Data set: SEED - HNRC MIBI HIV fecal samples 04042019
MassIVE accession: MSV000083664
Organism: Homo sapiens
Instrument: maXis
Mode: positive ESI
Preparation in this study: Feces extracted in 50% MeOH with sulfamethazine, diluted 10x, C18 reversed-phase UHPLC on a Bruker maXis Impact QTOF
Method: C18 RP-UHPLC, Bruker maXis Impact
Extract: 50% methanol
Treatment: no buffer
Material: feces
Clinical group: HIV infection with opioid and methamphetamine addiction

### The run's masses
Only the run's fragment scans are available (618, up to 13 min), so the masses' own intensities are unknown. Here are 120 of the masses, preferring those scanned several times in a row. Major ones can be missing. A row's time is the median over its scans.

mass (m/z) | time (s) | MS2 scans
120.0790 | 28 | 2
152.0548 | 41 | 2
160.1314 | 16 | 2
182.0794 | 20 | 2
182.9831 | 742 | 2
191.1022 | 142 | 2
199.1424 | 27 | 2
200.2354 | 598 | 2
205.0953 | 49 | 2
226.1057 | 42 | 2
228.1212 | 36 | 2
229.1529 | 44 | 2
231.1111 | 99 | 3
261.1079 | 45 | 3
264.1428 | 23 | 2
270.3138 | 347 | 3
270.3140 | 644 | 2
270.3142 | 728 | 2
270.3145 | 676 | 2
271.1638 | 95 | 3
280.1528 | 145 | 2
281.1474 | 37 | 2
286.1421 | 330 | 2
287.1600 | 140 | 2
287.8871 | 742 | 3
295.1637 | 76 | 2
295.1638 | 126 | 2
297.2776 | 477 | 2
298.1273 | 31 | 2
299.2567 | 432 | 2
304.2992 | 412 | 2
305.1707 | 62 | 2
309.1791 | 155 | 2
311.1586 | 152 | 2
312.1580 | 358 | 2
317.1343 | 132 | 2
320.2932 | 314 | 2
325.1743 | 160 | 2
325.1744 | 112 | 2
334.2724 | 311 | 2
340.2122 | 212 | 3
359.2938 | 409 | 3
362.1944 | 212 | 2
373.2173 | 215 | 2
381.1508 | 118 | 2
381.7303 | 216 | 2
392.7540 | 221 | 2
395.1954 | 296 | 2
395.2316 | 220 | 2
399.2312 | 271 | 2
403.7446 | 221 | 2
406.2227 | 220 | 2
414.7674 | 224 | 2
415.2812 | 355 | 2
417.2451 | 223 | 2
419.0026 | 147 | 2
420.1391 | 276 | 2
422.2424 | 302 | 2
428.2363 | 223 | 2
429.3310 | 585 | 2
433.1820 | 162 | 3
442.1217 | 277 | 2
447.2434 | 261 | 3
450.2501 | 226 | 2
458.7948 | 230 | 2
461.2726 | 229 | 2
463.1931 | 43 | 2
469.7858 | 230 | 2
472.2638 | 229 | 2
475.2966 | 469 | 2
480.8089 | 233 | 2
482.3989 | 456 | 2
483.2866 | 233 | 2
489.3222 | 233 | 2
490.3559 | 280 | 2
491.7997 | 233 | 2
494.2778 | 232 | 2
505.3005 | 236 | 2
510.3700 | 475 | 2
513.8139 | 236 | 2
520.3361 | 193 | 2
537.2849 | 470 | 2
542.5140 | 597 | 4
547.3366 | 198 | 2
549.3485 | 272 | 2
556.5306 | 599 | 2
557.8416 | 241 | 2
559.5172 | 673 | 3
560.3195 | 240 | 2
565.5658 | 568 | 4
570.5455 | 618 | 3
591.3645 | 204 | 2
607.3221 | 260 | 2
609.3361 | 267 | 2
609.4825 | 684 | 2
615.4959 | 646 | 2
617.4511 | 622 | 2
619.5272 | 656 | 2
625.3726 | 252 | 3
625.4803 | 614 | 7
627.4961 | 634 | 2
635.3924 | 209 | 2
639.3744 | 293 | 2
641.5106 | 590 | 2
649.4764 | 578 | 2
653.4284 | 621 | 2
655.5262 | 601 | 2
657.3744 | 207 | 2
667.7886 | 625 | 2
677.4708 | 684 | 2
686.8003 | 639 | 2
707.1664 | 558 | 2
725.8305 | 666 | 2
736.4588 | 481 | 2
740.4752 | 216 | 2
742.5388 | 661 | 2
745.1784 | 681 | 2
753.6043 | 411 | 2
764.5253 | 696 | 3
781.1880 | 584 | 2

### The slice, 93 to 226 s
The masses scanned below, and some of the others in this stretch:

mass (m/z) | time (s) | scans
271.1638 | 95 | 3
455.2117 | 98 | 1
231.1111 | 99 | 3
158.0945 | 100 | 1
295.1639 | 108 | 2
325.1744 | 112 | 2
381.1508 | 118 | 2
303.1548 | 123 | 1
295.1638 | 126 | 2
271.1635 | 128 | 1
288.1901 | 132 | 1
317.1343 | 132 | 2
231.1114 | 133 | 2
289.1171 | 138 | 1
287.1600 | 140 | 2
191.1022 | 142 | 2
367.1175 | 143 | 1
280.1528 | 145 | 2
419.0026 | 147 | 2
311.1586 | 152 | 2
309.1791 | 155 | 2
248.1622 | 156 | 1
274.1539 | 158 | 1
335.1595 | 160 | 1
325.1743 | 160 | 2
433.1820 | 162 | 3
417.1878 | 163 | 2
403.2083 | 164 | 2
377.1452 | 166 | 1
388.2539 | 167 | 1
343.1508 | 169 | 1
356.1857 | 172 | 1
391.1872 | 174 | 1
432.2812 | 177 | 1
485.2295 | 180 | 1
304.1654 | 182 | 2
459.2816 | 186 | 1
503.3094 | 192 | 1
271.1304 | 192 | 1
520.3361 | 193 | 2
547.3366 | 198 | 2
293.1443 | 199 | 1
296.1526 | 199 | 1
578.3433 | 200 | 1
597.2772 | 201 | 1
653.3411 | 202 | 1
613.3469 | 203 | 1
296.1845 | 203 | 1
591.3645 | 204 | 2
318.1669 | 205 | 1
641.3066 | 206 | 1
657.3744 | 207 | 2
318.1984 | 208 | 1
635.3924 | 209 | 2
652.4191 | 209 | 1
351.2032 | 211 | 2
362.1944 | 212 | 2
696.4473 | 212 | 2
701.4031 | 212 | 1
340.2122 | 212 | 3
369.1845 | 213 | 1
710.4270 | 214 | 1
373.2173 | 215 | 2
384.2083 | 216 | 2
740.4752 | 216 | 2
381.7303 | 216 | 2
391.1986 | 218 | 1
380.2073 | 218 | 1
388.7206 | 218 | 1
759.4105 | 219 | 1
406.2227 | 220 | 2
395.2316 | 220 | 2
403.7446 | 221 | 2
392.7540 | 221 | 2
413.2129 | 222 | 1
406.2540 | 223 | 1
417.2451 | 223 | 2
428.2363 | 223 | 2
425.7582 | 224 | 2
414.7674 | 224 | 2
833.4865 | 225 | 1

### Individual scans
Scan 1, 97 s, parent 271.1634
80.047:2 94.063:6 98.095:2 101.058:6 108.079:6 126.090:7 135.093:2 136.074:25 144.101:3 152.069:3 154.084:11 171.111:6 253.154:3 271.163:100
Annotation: C13H23N2O4+; most likely C13H22N2O4 as [M+H]+. No structure assigned.
Peak formulas, by exact mass: m/z 80.047 C5H6N+; m/z 94.063 C6H8N+; m/z 98.095 C6H12N+; m/z 101.058 C5H9O2+; m/z 108.079 C7H10N+; m/z 126.090 C7H12NO+; m/z 136.074 C8H10NO+; m/z 144.101 C7H14NO2+; m/z 152.069 C8H10NO2+; m/z 154.084 C8H12NO2+; m/z 171.111 C8H15N2O2+; m/z 253.154 C13H21N2O3+; m/z 271.163 C13H23N2O4+ precursor
Possible structures for C13H22N2O4 [M+H]+ (probability): O=C(O)CCCCN=CCC=NCCCCC(=O)O (in silico) (0.10); none of these (0.90)

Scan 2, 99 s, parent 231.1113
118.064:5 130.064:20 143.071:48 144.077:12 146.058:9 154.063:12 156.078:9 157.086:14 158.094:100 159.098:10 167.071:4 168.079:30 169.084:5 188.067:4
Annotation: [M+H]+ of C13H14N2O2, probably Tetrahydroharman-3-carboxylic acid, CC1NC(C(=O)O)Cc2c1[nH]c1ccccc21. Class: Harmala alkaloids.
Peak formulas, by exact mass: m/z 118.064 C8H8N+; m/z 130.064 C9H8N+ indolylmethyl (quinolinium); m/z 146.058 C9H8NO+; m/z 154.063 C11H8N+; m/z 156.078 C11H10N+; m/z 158.094 C11H12N+; m/z 168.079 C12H10N+; m/z 188.067 C11H10NO2+
Possible structures for C13H14N2O2 [M+H]+ (probability): Tetrahydroharman-3-carboxylic acid, CC1NC(C(=O)O)Cc2c1[nH]c1ccccc21 (0.73); CC1c2c([nH]c3ccccc23)CNC1C(=O)O (0.04); none of these (0.23)

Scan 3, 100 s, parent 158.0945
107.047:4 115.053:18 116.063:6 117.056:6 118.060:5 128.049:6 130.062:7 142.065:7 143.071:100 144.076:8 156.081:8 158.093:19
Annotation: C11H12N+; most likely C11H11N as [M+H]+. No structure assigned.
Peak formulas, by exact mass: m/z 115.053 C9H7+; m/z 128.049 C9H6N+; m/z 130.062 C9H8N+; m/z 142.065 C10H8N+; m/z 158.093 C11H12N+ precursor

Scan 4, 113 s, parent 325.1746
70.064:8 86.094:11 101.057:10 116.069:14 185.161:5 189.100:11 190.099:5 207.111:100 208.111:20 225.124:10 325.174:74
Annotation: Ion formula probably C16H25N2O5+. This scan alone may not settle the call.
Peak formulas, by exact mass: m/z 70.064 C4H8N+; m/z 86.094 C5H12N+; m/z 101.057 C5H9O2+; m/z 116.069 C5H10NO2+; m/z 185.161 C10H21N2O+; m/z 189.100 C11H13N2O+; m/z 207.111 C11H15N2O2+; m/z 208.111 C15H14N+; m/z 325.174 C16H25N2O5+ precursor

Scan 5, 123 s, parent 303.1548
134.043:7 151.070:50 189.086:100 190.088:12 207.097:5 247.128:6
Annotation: C14H19N6O2+; most likely C14H18N6O2 as [M+H]+. No structure assigned.
Peak formulas, by exact mass: m/z 134.043 C5H4N5+; m/z 189.086 C8H9N6+; m/z 207.097 C8H11N6O+; m/z 247.128 C11H15N6O+

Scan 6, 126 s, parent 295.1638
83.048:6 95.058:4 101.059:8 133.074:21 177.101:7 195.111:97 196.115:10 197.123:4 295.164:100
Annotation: Ion formula probably C15H23N2O4+.
Peak formulas, by exact mass: m/z 83.048 C5H7O+; m/z 95.058 C5H7N2+; m/z 101.059 C5H9O2+; m/z 133.074 C8H9N2+; m/z 177.101 C10H13N2O+; m/z 195.111 C10H15N2O2+; m/z 295.164 C15H23N2O4+ precursor

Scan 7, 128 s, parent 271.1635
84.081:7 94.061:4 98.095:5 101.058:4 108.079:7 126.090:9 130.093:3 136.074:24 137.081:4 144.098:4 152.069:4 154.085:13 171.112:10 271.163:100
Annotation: Ion formula probably C13H23N2O4+. This scan alone may not settle the call.
Peak formulas, by exact mass: m/z 84.081 C5H10N+; m/z 98.095 C6H12N+; m/z 101.058 C5H9O2+; m/z 108.079 C7H10N+; m/z 126.090 C7H12NO+; m/z 136.074 C8H10NO+; m/z 152.069 C8H10NO2+; m/z 154.085 C8H12NO2+; m/z 171.112 C8H15N2O2+; m/z 271.163 C13H23N2O4+ precursor

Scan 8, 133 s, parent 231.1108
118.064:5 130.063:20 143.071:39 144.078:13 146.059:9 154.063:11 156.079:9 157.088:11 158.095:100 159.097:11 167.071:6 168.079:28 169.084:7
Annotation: [M+H]+ of C13H14N2O2, probably Tetrahydroharman-3-carboxylic acid, CC1NC(C(=O)O)Cc2c1[nH]c1ccccc21.
Peak formulas, by exact mass: m/z 118.064 C8H8N+; m/z 130.063 C9H8N+ indolylmethyl (quinolinium); m/z 144.078 C10H10N+; m/z 146.059 C9H8NO+; m/z 154.063 C11H8N+; m/z 156.079 C11H10N+; m/z 158.095 C11H12N+; m/z 168.079 C12H10N+
Possible structures for C13H14N2O2 [M+H]+ (probability): Tetrahydroharman-3-carboxylic acid, CC1NC(C(=O)O)Cc2c1[nH]c1ccccc21 (0.73); CC1c2c([nH]c3ccccc23)CNC1C(=O)O (0.04); none of these (0.23)

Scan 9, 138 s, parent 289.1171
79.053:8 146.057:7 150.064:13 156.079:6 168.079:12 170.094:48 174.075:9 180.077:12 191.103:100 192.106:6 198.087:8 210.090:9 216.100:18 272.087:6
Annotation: C15H17N2O4+; most likely C15H16N2O4 as [M+H]+. No structure assigned. This scan alone may not settle the call.
Peak formulas, by exact mass: m/z 79.053 C6H7+; m/z 146.057 C9H8NO+; m/z 156.079 C11H10N+; m/z 168.079 C12H10N+; m/z 170.094 C12H12N+; m/z 174.075 C7H12NO4+; m/z 180.077 C13H10N+; m/z 198.087 C13H12NO+; m/z 210.090 C14H12NO+; m/z 216.100 C13H14NO2+; m/z 272.087 C15H14NO4+
Possible structures for C15H16N2O4 [M+H]+ (probability): O=C(O)CCC1NC(C(=O)O)Cc2c1[nH]c1ccccc21 (0.44); O=C(O)CCC1(C(=O)O)NCCc2c1[nH]c1ccccc21 (0.08); none of these (0.48)

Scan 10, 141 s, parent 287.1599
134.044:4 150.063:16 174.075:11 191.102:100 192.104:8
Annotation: [M+H]+ of C14H18N6O, probably abacavir, Nc1nc(NC2CC2)c2ncn(C3C=CC(CO)C3)c2n1. Class: Nucleoside and nucleotide analogues.
Peak formulas, by exact mass: m/z 134.044 C5H4N5+; m/z 174.075 C8H8N5+; m/z 191.102 C8H11N6+ (piece *n1cnc2c(NC3CC3)nc(N)nc21)
Possible structures for C14H18N6O [M+H]+ (probability): abacavir, Nc1nc(NC2CC2)c2ncn(C3C=CC(CO)C3)c2n1 (0.89); Nc1nc(C2CC2)c2nc(N)n(C3C=CC(CO)C3)c2n1 (0.03); none of these (0.08)

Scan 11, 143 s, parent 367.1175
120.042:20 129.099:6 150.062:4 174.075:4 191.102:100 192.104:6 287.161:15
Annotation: C14H19N6O4S+; most likely C14H18N6O4S as [M+H]+. No structure assigned.
Peak formulas, by exact mass: m/z 287.161 C14H19N6O+
Possible structures for C14H18N6O4S [M+H]+ (probability): Nc1nc(NC2CC2)c2ncn(C3C=CC(COS(=O)(=O)O)C3)c2n1 (in silico) (0.20); none of these (0.80)

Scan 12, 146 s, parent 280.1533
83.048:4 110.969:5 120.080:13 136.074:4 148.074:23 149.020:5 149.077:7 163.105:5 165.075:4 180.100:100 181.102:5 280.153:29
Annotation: Ion formula probably C15H22NO4+. This scan alone may not settle the call.
Peak formulas, by exact mass: m/z 83.048 C5H7O+; m/z 120.080 C8H10N+; m/z 136.074 C8H10NO+; m/z 148.074 C9H10NO+; m/z 149.020 C8H5O3+; m/z 180.100 C10H14NO2+; m/z 280.153 C15H22NO4+ precursor

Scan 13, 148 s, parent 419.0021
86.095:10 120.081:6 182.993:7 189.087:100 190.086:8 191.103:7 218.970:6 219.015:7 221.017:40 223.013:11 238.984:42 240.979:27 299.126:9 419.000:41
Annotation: Ion formula probably C12H19Cl3NaO8+. Class: Organooxygen compounds.
Possible structures for C12H19Cl3O8 [M+Na]+ (probability): Sucralose, OCC1OC(OC2(CCl)OC(CCl)C(O)C2O)C(O)C(O)C1Cl (0.26); OCC1OC(CCl)(OC2OC(CCl)C(Cl)C(O)C2O)C(O)C1O (0.11); OC1C(CCl)OC(OC2(CCl)OC(CCl)C(O)C2O)C(O)C1O (0.08); OCC1(OC2OC(CCl)C(Cl)C(O)C2O)OC(CCl)C(O)C1O (0.08); CC1(OC2OC(CO)C(Cl)C(O)C2O)OC(C(Cl)Cl)C(O)C1O (0.03); none of these (0.44)

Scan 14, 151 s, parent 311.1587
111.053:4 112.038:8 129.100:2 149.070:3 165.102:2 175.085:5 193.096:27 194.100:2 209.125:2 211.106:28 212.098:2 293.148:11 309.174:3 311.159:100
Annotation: Ion formula probably C15H23N2O5+.
Peak formulas, by exact mass: m/z 111.053 C5H7N2O+; m/z 112.038 C5H6NO2+; m/z 129.100 C6H13N2O+; m/z 149.070 C8H9N2O+; m/z 165.102 C9H13N2O+; m/z 175.085 C10H11N2O+; m/z 193.096 C10H13N2O2+; m/z 209.125 C11H17N2O2+; m/z 211.106 C10H15N2O3+; m/z 293.148 C15H21N2O4+; m/z 311.159 C15H23N2O5+ precursor

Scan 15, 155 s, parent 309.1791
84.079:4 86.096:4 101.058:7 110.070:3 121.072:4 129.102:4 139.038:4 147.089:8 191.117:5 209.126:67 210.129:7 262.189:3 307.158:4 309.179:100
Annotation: Ion formula probably C16H25N2O4+.
Peak formulas, by exact mass: m/z 84.079 C5H10N+; m/z 86.096 C5H12N+; m/z 101.058 C5H9O2+; m/z 129.102 C6H13N2O+; m/z 139.038 C7H7O3+; m/z 147.089 C9H11N2+; m/z 191.117 C11H15N2O+; m/z 209.126 C11H17N2O2+; m/z 309.179 C16H25N2O4+ precursor

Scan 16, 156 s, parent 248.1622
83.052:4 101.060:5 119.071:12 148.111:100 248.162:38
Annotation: Ion formula probably C15H22NO2+. This scan alone may not settle the call.
Peak formulas, by exact mass: m/z 101.060 C5H9O2+; m/z 148.111 C10H14N+; m/z 248.162 C15H22NO2+ precursor

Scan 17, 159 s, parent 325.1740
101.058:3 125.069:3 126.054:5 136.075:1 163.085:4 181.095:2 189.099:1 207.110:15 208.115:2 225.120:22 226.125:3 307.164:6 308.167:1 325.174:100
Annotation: Ion formula probably C16H25N2O5+. This scan alone may not settle the call.
Peak formulas, by exact mass: m/z 101.058 C5H9O2+; m/z 125.069 C6H9N2O+; m/z 126.054 C6H8NO2+; m/z 136.075 C8H10NO+; m/z 163.085 C9H11N2O+; m/z 181.095 C9H13N2O2+; m/z 189.099 C11H13N2O+; m/z 207.110 C11H15N2O2+; m/z 225.120 C11H17N2O3+; m/z 307.164 C16H23N2O4+; m/z 325.174 C16H25N2O5+ precursor

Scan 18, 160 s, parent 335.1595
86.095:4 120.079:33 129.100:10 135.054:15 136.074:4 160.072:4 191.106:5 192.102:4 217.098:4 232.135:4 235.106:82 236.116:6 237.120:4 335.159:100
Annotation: C17H23N2O5+; most likely C17H22N2O5 as [M+H]+. No structure assigned. This scan alone may not settle the call.
Peak formulas, by exact mass: m/z 86.095 C5H12N+; m/z 120.079 C8H10N+; m/z 129.100 C6H13N2O+; m/z 135.054 C7H7N2O+; m/z 136.074 C8H10NO+; m/z 160.072 C10H10NO+; m/z 191.106 C12H15O2+; m/z 192.102 C11H14NO2+; m/z 235.106 C12H15N2O3+; m/z 237.120 C12H17N2O3+; m/z 335.159 C17H23N2O5+ precursor

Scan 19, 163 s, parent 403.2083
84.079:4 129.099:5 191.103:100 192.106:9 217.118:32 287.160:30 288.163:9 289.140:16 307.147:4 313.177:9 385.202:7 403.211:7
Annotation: C19H27N6O4+; most likely C19H26N6O4 as [M+H]+. No structure assigned.
Peak formulas, by exact mass: m/z 84.079 C5H10N+; m/z 307.147 C13H19N6O3+; m/z 313.177 C16H21N6O+

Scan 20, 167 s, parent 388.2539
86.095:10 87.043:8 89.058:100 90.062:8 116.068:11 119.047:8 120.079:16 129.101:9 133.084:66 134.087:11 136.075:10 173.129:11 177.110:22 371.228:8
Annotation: [M+NH4]+ of C16H34O9, probably Octaethylene glycol, OCCOCCOCCOCCOCCOCCOCCOCCO.
Peak formulas, by exact mass: m/z 87.043 C4H7O2+; m/z 89.058 C4H9O2+ (piece *CCOCCO); m/z 119.047 C8H7O+; m/z 133.084 C6H13O3+ (piece *CCOCCOCCO); m/z 173.129 C13H17+; m/z 177.110 C8H17O4+ (piece *CCOCCOCCOCCO); m/z 371.228 C16H35O9+
Possible structures for C16H34O9 [M+NH4]+ (probability): Octaethylene glycol, OCCOCCOCCOCCOCCOCCOCCOCCO (0.81); none of these (0.19)

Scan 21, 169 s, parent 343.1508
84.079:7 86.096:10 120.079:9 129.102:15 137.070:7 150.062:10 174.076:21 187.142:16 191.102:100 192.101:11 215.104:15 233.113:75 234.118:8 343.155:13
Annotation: C16H19N6O3+; most likely C16H18N6O3 as [M+H]+. No structure assigned.
Peak formulas, by exact mass: m/z 84.079 C5H10N+; m/z 86.096 C5H12N+; m/z 120.079 C8H10N+; m/z 129.102 C6H13N2O+; m/z 137.070 C7H9N2O+; m/z 174.076 C8H8N5+; m/z 191.102 C8H11N6+; m/z 192.101 C11H14NO2+
Possible structures for C16H18N6O3 [M+H]+ (probability): CC(=O)Nc1nc(NC2CC2)c2ncn(C3C=CC(C(=O)O)C3)c2n1 (in silico) (0.18); none of these (0.82)

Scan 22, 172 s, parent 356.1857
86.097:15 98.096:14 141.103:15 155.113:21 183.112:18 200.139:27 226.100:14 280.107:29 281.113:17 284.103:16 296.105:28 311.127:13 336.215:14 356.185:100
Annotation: Ion formula probably C21H26NO4+.
Peak formulas, by exact mass: m/z 86.097 C5H12N+; m/z 98.096 C6H12N+; m/z 281.113 C18H17O3+; m/z 311.127 C19H19O4+; m/z 356.185 C21H26NO4+ precursor

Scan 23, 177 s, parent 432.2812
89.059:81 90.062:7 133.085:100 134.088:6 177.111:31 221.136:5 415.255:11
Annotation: [M+NH4]+ of C18H38O10, probably Nonaethylene glycol, OCCOCCOCCOCCOCCOCCOCCOCCOCCO.
Peak formulas, by exact mass: m/z 89.059 C4H9O2+ (piece *CCOCCO); m/z 133.085 C6H13O3+ (piece *CCOCCOCCO); m/z 177.111 C8H17O4+ (piece *CCOCCOCCOCCO); m/z 221.136 C10H21O5+ (piece *CCOCCOCCOCCOCCO)
Possible structures for C18H38O10 [M+NH4]+ (probability): Nonaethylene glycol, OCCOCCOCCOCCOCCOCCOCCOCCOCCO (0.87); none of these (0.13)

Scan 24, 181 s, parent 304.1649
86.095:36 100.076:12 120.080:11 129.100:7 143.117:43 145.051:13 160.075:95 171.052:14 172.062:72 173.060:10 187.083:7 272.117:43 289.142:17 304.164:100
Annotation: Tentatively Val-trp, CC(C)C(N)C(=O)NC(Cc1c[nH]c2ccccc12)C(=O)O or a related isomer (C16H21N3O3, [M+H]+). This scan alone may not settle the call.
Peak formulas, by exact mass: m/z 86.095 C5H12N+; m/z 100.076 C5H10NO+; m/z 120.080 C8H10N+; m/z 129.100 C6H13N2O+; m/z 143.117 C7H15N2O+; m/z 160.075 C10H10NO+; m/z 171.052 C10H7N2O+; m/z 173.060 C11H9O2+; m/z 187.083 C11H11N2O+; m/z 304.164 C16H22N3O3+ precursor

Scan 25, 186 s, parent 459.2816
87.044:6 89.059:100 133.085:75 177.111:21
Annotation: [M+H]+ of C20H42O11, probably decaethylene glycol, OCCOCCOCCOCCOCCOCCOCCOCCOCCOCCO.
Peak formulas, by exact mass: m/z 87.044 C4H7O2+; m/z 89.059 C4H9O2+ (piece *CCOCCO); m/z 133.085 C6H13O3+ (piece *CCOCCOCCO); m/z 177.111 C8H17O4+ (piece *CCOCCOCCOCCO)
Possible structures for C20H42O11 [M+H]+ (probability): decaethylene glycol, OCCOCCOCCOCCOCCOCCOCCOCCOCCOCCO (0.89); none of these (0.11)

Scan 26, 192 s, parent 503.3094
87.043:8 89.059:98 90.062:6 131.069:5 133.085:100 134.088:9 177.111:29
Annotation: undecaethylene glycol, OCCOCCOCCOCCOCCOCCOCCOCCOCCOCCOCCO; C22H46O12, [M+H]+. No standard was run. Class: Organooxygen compounds.
Peak formulas, by exact mass: m/z 87.043 C4H7O2+; m/z 89.059 C4H9O2+ (piece *CCOCCO); m/z 131.069 C6H11O3+; m/z 133.085 C6H13O3+ (piece *CCOCCOCCO); m/z 177.111 C8H17O4+ (piece *CCOCCOCCOCCO)
Possible structures for C22H46O12 [M+H]+ (probability): undecaethylene glycol, OCCOCCOCCOCCOCCOCCOCCOCCOCCOCCOCCO (0.96); none of these (0.04)

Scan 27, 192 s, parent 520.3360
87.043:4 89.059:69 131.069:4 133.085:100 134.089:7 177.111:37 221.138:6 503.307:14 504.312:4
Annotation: Comes out with scan 26, and the two masses fit one molecule, C22H46O12, as [M+H]+ there and [M+NH4]+ here. [M+NH4]+ of C22H46O12, probably undecaethylene glycol, OCCOCCOCCOCCOCCOCCOCCOCCOCCOCCOCCO. Class: Organooxygen compounds.
Peak formulas, by exact mass: m/z 87.043 C4H7O2+; m/z 89.059 C4H9O2+ (piece *CCOCCO); m/z 131.069 C6H11O3+; m/z 133.085 C6H13O3+ (piece *CCOCCOCCO); m/z 177.111 C8H17O4+ (piece *CCOCCOCCOCCO)
Possible structures for C22H46O12 [M+NH4]+ (probability): undecaethylene glycol, OCCOCCOCCOCCOCCOCCOCCOCCOCCOCCOCCO (0.85); none of these (0.15)

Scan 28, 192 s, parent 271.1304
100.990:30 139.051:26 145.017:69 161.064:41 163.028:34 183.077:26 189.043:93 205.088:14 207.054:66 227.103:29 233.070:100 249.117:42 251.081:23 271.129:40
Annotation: Likely calcium adduct ion: CaC9H24N2O3Na+.

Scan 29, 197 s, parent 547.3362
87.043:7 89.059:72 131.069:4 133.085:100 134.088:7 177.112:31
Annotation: Tentatively dodecaethylene glycol, OCCOCCOCCOCCOCCOCCOCCOCCOCCOCCOCCOCCO (C24H50O13, [M+H]+). Class: Organooxygen compounds.
Peak formulas, by exact mass: m/z 87.043 C4H7O2+; m/z 89.059 C4H9O2+; m/z 131.069 C6H11O3+; m/z 133.085 C6H13O3+; m/z 177.112 C8H17O4+
Possible structures for C24H50O13 [M+H]+ (probability): dodecaethylene glycol, OCCOCCOCCOCCOCCOCCOCCOCCOCCOCCOCCOCCO (0.70); none of these (0.30)

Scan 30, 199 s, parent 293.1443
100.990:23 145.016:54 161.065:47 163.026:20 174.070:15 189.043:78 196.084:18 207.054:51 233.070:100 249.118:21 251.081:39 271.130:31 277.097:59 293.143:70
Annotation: Likely calcium adduct ion: CaC15H25O3+.

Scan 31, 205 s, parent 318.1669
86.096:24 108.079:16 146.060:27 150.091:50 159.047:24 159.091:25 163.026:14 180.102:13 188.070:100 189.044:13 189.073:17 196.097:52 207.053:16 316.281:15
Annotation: Ion formula probably C18H24NO4+. This scan alone may not settle the call.
Peak formulas, by exact mass: m/z 86.096 C5H12N+; m/z 108.079 C7H10N+; m/z 146.060 C9H8NO+; m/z 150.091 C9H12NO+; m/z 180.102 C10H14NO2+; m/z 188.070 C11H10NO2+; m/z 196.097 C10H14NO3+

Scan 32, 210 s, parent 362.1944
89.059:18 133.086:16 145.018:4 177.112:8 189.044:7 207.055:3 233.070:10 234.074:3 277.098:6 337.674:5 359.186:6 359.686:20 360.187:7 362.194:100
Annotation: Ion formula probably C20H28NO5+. Another ion of the same compound would help confirm this.

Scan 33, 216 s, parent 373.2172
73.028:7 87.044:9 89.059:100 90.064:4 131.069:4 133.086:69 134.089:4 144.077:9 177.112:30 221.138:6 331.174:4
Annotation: Likely magnesium adduct ion: MgC17H35NO4S+.

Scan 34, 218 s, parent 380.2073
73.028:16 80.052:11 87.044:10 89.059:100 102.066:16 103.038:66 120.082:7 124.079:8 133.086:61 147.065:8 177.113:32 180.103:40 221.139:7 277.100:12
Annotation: C20H30NO6+; most likely C20H29NO6 as [M+H]+. No structure assigned. This scan alone may not settle the call.
Peak formulas, by exact mass: m/z 73.028 C3H5O2+; m/z 87.044 C4H7O2+; m/z 89.059 C4H9O2+; m/z 103.038 C4H7O3+; m/z 133.086 C6H13O3+; m/z 147.065 C6H11O4+
Possible structures for C20H29NO6 [M+H]+ (probability): CC(Cc1ccc(C(C)C(=O)O)cc1)C(=O)OC(CC(=O)[O-])C[N+](C)(C)C (in silico) (0.08); CC(Cc1ccc(C(C)C(=O)OC(CC(=O)[O-])C[N+](C)(C)C)cc1)C(=O)O (in silico) (0.04); none of these (0.88)

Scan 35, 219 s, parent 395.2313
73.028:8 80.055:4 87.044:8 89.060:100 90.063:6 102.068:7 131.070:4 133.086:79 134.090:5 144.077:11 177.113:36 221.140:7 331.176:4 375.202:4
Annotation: Likely magnesium adduct ion: MgC18H33N3O5+.

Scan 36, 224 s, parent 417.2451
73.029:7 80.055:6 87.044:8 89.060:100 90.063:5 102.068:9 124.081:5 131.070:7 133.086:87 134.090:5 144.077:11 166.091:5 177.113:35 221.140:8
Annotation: Likely magnesium adduct ion: MgC13H37N4O9+.

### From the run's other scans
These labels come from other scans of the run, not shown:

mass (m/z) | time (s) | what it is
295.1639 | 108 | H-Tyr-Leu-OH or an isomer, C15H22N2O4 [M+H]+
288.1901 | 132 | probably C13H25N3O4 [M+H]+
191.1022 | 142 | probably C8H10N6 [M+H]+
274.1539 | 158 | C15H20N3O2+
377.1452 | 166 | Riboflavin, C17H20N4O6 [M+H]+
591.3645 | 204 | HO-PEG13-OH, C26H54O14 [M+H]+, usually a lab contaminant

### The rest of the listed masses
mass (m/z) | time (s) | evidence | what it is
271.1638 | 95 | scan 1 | probably C13H22N2O4 [M+H]+
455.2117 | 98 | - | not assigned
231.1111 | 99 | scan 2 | likely Tetrahydroharman-3-carboxylic acid, C13H14N2O2 [M+H]+
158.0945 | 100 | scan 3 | probably C11H11N [M+H]+
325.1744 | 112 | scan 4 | tentatively C16H25N2O5+
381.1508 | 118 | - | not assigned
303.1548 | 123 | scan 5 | probably C14H18N6O2 [M+H]+
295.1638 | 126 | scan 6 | tentatively C15H23N2O4+
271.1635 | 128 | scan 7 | tentatively C13H23N2O4+
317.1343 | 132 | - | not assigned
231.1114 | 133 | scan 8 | likely Tetrahydroharman-3-carboxylic acid, C13H14N2O2 [M+H]+
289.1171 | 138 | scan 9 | probably C15H16N2O4 [M+H]+
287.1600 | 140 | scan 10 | likely abacavir, C14H18N6O [M+H]+
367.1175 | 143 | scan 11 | probably C14H18N6O4S [M+H]+
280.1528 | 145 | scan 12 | tentatively C15H22NO4+
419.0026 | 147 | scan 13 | tentatively C12H19Cl3NaO8+
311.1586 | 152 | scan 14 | tentatively C15H23N2O5+
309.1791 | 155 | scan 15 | tentatively C16H25N2O4+
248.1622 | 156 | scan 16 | tentatively C15H22NO2+
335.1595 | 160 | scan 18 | probably C17H22N2O5 [M+H]+
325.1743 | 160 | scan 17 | tentatively C16H25N2O5+
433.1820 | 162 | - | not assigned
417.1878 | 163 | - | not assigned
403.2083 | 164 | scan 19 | probably C19H26N6O4 [M+H]+
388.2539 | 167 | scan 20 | likely Octaethylene glycol, C16H34O9 [M+NH4]+, usually a lab contaminant
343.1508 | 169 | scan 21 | probably C16H18N6O3 [M+H]+
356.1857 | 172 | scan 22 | tentatively C21H26NO4+
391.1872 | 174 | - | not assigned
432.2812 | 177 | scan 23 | likely Nonaethylene glycol, C18H38O10 [M+NH4]+, usually a lab contaminant
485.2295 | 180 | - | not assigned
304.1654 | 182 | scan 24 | tentatively Val-trp or an isomer, C16H21N3O3 [M+H]+
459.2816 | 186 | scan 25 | likely decaethylene glycol, C20H42O11 [M+H]+, usually a lab contaminant
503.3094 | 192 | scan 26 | undecaethylene glycol, C22H46O12 [M+H]+, usually a lab contaminant
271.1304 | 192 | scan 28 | probably a calcium adduct ion
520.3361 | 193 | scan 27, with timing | probably [M+NH4]+ of the molecule that gives 503.3094 (undecaethylene glycol), usually a lab contaminant
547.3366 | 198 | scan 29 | tentatively dodecaethylene glycol, C24H50O13 [M+H]+, usually a lab contaminant
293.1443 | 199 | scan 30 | probably a calcium adduct ion
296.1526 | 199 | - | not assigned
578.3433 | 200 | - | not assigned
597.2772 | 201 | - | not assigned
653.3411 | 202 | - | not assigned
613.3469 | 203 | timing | probably [M+Na]+ of the molecule that gives 591.3645 (HO-PEG13-OH), usually a lab contaminant
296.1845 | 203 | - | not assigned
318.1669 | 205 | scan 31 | tentatively C18H24NO4+, in a PEG-type series, so probably a contaminant
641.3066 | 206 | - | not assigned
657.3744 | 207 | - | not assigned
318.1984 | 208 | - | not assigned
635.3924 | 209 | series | likely an ethoxylated polymer, one of a series 44.026 Da apart in neutral mass
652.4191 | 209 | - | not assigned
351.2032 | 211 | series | likely an ethoxylated polymer, one of a series 44.026 Da apart in neutral mass
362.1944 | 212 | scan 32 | tentatively C20H28NO5+, in a PEG-type series, so probably a contaminant
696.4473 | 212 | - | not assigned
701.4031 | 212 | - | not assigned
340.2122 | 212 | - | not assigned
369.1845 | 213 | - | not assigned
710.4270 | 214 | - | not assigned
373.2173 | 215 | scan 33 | probably a magnesium adduct ion, in a PEG-type series, so probably a contaminant
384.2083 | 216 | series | likely an ethoxylated polymer, one of a series 44.026 Da apart in neutral mass
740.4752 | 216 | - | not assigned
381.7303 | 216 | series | likely an ethoxylated polymer, one of a series 44.026 Da apart in neutral mass
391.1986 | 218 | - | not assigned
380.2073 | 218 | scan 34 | probably C20H29NO6 [M+H]+
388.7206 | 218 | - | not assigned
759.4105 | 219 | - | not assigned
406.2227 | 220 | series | likely an ethoxylated polymer, one of a series 44.026 Da apart in neutral mass
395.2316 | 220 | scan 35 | probably a magnesium adduct ion, in a PEG-type series, so probably a contaminant
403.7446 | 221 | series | likely an ethoxylated polymer, one of a series 44.026 Da apart in neutral mass
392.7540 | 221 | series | likely an ethoxylated polymer, one of a series 44.026 Da apart in neutral mass
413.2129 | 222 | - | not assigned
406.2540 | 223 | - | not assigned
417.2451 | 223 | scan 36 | probably a magnesium adduct ion, in a PEG-type series, so probably a contaminant
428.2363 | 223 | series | likely an ethoxylated polymer, one of a series 44.026 Da apart in neutral mass
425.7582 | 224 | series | likely an ethoxylated polymer, one of a series 44.026 Da apart in neutral mass
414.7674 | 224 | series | likely an ethoxylated polymer, one of a series 44.026 Da apart in neutral mass
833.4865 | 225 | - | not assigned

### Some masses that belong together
- At 192 s, 2 masses probably come from one molecule, undecaethylene glycol (C22H46O12), usually a lab contaminant: 503.3094 [M+H]+ and 520.3361 [M+NH4]+.
- At 204 s, 2 masses probably come from one molecule, HO-PEG13-OH (C26H54O14), usually a lab contaminant: 591.3645 [M+H]+ and 613.3469 [M+Na]+.